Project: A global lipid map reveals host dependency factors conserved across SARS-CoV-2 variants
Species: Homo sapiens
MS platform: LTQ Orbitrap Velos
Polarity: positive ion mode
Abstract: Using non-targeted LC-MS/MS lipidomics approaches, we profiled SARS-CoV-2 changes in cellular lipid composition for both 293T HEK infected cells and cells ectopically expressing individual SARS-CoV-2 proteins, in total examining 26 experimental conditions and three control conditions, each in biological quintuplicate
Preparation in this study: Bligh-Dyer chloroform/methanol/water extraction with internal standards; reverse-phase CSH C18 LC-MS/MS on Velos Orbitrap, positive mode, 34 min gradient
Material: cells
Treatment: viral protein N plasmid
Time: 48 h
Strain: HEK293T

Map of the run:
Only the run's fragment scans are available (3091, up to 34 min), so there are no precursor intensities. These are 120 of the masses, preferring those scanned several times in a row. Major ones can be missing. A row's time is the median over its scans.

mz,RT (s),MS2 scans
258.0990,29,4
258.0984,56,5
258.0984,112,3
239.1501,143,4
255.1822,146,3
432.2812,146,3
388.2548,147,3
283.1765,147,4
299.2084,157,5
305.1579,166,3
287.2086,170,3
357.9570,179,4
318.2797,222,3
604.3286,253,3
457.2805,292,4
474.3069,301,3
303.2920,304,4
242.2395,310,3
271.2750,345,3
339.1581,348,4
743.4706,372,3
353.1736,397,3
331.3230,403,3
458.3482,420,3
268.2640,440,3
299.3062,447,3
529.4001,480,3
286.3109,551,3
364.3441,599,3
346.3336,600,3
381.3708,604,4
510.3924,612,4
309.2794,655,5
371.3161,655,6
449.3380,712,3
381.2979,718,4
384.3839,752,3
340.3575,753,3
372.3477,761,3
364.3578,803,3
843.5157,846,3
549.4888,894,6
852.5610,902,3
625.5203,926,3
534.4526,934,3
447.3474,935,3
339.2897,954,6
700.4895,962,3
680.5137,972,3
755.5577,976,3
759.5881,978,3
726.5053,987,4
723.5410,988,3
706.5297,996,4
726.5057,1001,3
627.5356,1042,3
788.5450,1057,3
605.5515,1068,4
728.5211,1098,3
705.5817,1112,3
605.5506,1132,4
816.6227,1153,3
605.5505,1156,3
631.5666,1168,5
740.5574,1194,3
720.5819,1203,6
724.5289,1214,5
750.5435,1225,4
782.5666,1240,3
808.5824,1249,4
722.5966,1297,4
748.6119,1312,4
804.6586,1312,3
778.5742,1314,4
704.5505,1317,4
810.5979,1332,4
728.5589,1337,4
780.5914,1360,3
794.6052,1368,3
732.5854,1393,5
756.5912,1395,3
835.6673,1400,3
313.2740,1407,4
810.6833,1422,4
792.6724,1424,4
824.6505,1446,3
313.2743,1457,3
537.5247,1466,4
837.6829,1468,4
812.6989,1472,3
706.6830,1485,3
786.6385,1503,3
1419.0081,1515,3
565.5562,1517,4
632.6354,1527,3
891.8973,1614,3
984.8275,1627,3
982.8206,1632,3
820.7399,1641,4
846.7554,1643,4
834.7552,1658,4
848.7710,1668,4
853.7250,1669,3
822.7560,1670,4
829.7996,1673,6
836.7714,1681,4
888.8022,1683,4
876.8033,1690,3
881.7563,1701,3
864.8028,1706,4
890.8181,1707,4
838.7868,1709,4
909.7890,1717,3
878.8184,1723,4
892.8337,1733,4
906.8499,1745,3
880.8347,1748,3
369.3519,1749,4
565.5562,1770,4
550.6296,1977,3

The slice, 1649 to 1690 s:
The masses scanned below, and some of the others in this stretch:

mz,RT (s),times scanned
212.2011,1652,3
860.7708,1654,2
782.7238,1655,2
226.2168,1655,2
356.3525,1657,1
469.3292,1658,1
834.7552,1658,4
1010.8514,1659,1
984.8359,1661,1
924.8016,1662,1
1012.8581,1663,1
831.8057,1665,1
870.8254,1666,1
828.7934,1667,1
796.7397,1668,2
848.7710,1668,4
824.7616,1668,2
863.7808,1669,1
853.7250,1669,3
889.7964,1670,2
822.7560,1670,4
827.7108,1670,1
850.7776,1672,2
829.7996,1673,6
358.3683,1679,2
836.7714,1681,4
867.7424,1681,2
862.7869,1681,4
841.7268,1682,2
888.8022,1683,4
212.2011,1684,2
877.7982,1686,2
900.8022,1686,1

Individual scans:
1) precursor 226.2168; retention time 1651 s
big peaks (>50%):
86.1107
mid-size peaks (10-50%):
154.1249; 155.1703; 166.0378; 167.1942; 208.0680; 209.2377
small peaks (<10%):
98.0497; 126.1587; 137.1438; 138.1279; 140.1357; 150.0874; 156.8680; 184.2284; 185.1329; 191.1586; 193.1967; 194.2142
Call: Tentative composition C14H28NO+. A better scan would help confirm this. Much of the strong signal is not assigned to this ion.

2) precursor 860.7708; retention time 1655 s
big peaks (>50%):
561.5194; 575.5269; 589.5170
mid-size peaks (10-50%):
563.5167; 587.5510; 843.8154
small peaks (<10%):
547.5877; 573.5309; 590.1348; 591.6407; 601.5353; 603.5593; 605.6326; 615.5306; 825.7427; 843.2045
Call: Composition C54H102NO6+; not identified further.

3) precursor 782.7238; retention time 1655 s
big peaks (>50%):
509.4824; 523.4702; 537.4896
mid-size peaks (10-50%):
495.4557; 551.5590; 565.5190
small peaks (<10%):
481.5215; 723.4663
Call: Composition C48H96NO6+; not identified further. Confidence 1.00. Likely class: Glycerolipids.
Peaks:
565.5190 C36H69O4+
537.4896 C34H65O4+

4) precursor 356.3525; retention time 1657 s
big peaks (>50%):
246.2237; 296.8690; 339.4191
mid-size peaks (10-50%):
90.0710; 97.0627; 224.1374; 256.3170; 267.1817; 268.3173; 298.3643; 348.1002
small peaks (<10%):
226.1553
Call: Composition C22H46NO2+; not identified further. Much of the strong signal is not assigned to this ion.

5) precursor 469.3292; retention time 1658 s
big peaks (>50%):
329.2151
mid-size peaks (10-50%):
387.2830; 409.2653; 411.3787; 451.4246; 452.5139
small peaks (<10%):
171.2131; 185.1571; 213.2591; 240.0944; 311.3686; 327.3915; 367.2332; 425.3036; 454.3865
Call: Tentative composition C28H46NaO4+. A better scan would help confirm this. Much of the strong signal is not assigned to this ion.

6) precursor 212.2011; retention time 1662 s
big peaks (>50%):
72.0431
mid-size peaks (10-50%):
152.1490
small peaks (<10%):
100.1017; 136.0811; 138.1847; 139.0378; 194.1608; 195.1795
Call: Composition C13H26NO+; not identified further.

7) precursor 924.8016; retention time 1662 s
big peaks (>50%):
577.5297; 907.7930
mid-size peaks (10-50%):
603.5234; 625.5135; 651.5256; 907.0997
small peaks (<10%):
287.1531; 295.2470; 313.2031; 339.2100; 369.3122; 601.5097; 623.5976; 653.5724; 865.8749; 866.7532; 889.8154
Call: Composition C59H106NO6+; not identified further.

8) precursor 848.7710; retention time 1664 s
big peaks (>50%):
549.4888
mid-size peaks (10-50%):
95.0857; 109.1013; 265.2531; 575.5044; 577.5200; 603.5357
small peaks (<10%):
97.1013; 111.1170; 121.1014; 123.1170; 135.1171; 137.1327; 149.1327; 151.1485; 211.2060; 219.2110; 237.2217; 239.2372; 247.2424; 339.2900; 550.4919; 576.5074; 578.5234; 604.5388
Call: Level 3: TG 50:2 | C53H98O6 | [M+NH4]+. Only the total of carbons and double bonds is known.
Peaks:
603.5357 C39H71O4+
577.5200 C37H69O4+
575.5044 C37H67O4+
549.4888 C35H65O4+
265.2531 C18H33O+
247.2424 C18H31+
239.2372 C16H31O+
237.2217 C16H29O+
211.2060 C14H27O+
149.1327 C11H17+
135.1171 C10H15+
123.1170 C9H15+
121.1014 C9H13+
111.1170 C8H15+
109.1013 C8H13+
97.1013 C7H13+
95.0857 C7H11+

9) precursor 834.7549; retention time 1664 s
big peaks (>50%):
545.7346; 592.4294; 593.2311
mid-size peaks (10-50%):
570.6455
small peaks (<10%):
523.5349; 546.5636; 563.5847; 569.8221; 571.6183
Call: Tentative composition C52H100NO6+. Much of the strong signal is not assigned to this ion.

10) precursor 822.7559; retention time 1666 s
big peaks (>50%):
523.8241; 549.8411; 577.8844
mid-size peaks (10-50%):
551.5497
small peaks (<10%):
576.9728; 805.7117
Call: Tentative composition C51H100NO6+. Much of the strong signal is not assigned to this ion.

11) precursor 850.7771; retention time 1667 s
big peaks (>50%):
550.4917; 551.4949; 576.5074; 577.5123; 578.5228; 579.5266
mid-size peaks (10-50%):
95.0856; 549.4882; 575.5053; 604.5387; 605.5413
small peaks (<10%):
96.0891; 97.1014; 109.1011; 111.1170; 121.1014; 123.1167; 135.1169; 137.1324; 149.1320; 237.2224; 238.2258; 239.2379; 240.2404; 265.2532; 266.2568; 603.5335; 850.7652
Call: Composition C53H102NO6+; not identified further. What was isolated is the M+2 isotope of that ion.

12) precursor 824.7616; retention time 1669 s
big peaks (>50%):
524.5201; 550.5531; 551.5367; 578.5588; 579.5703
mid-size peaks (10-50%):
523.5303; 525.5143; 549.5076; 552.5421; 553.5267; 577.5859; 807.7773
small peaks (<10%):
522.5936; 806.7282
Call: Tentative composition C51H100NO6+. What was isolated is the M+2 isotope of that ion.

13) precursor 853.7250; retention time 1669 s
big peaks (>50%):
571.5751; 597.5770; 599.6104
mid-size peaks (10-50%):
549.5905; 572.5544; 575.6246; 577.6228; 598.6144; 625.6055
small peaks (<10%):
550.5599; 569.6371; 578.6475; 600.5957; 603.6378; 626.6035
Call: Elutes with scan 8, and the two masses fit one molecule, C53H98O6, as [M+NH4]+ there and [M+Na]+ here. The ion is then C53H98NaO6+.

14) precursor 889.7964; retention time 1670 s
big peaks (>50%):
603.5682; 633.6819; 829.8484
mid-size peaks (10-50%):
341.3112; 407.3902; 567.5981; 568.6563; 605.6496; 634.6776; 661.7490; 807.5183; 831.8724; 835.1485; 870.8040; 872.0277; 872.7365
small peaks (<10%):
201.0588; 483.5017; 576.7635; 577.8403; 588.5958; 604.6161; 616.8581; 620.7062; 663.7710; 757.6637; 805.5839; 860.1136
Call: Tentative composition C55H105N2O6+. This ion alone may not settle the call.

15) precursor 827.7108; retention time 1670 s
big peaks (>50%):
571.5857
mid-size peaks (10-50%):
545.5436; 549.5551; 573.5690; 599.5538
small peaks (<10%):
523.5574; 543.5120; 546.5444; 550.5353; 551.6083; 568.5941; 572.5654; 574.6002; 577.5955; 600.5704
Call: Composition C51H96NaO6+; not identified further. A better scan would help confirm this.

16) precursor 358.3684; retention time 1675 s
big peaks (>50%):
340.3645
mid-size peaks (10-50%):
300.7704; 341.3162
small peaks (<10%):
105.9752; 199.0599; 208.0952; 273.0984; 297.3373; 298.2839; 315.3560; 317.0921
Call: Tentative composition C22H48NO2+. Much of the strong signal is not assigned to this ion.

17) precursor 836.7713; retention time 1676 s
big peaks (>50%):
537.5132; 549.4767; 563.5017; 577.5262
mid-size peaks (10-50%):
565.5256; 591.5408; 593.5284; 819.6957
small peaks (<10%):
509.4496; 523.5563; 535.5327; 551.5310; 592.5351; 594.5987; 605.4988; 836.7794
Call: Composition C52H102NO6+; not identified further.

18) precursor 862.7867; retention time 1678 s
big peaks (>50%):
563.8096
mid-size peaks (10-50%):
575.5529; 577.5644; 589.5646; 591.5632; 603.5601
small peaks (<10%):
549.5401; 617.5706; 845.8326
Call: Tentative composition C54H104NO6+. A better scan would help confirm this. Much of the strong signal is not assigned to this ion.

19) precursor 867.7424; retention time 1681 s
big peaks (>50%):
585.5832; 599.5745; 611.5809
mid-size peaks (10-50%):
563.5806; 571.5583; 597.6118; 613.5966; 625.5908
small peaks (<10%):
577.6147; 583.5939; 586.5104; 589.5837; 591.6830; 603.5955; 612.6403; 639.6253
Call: Likely formula C54H100O6 ([M+Na]+, ion C54H100NaO6+). Confidence 0.91. Likely class: Glycerolipids. A better scan would help confirm this.
Peaks:
599.5745 C39H76NaO2+
585.5832 C37H77O4+

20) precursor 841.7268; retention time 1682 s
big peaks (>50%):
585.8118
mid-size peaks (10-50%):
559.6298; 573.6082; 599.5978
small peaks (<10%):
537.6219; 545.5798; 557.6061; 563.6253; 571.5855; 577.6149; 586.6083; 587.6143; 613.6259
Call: Composition C52H98NaO6+; not identified further. A better scan would help confirm this. Much of the strong signal is not assigned to this ion.

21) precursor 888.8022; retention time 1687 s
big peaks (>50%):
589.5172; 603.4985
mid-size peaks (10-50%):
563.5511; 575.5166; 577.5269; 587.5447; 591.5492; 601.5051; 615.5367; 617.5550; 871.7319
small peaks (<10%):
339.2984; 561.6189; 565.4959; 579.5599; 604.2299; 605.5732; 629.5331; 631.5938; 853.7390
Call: Composition C56H106NO6+; not identified further.

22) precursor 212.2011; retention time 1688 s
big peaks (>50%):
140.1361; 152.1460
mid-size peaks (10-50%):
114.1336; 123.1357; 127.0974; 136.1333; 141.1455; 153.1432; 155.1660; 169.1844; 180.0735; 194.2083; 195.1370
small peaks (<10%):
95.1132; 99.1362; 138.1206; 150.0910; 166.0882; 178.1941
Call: Tentative composition C13H26NO+. Much of the strong signal is not assigned to this ion.

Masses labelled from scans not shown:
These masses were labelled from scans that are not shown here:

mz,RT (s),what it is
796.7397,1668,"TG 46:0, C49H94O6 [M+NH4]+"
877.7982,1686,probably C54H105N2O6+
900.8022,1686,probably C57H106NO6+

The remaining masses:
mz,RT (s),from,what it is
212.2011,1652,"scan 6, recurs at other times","probably C13H26NO+ (perhaps background, or a peak's tail)"
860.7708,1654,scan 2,probably C54H102NO6+
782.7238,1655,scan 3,C48H96NO6+
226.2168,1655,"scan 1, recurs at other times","tentatively C14H28NO+ (the spectrum may be mixed) (perhaps background, or a peak's tail)"
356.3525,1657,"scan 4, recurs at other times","probably C22H46NO2+ (the spectrum may be mixed) (perhaps background, or a peak's tail)"
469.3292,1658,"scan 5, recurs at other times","tentatively C28H46NaO4+ (the spectrum may be mixed) (perhaps background, or a peak's tail)"
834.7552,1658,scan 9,tentatively C52H100NO6+ (the spectrum may be mixed)
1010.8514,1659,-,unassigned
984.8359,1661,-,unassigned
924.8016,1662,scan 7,probably C59H106NO6+
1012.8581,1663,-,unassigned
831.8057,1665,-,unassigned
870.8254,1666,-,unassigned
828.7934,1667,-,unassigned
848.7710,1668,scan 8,"TG 50:2, C53H98O6 [M+NH4]+"
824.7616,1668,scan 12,perhaps an isotope peak of C51H100NO6+
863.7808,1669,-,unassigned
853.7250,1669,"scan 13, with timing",probably [M+Na]+ of the molecule that gives 848.7710 (TG 50:2)
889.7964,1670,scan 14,tentatively C55H105N2O6+
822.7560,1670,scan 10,tentatively C51H100NO6+ (the spectrum may be mixed)
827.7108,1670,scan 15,probably C51H96NaO6+
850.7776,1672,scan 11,perhaps an isotope peak of C53H102NO6+
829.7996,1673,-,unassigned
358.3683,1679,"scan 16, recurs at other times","tentatively C22H48NO2+ (the spectrum may be mixed) (perhaps background, or a peak's tail)"
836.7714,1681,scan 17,probably C52H102NO6+
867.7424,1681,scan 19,probably C54H100O6 [M+Na]+
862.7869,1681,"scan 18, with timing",probably [M+NH4]+ of the molecule that gives 867.7424 (C54H100O6)
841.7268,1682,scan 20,probably C52H98NaO6+ (the spectrum may be mixed)
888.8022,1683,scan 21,probably C56H106NO6+
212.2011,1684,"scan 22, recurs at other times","tentatively C13H26NO+ (the spectrum may be mixed) (perhaps background, or a peak's tail)"

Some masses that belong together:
- At 1668 s, 2 masses probably come from one molecule, TG 50:2 (C53H98O6): 848.7710 [M+NH4]+ and 853.7250 [M+Na]+.
- At 1681 s, 2 masses probably come from one molecule, C54H100O6: 867.7424 [M+Na]+ and 862.7869 [M+NH4]+.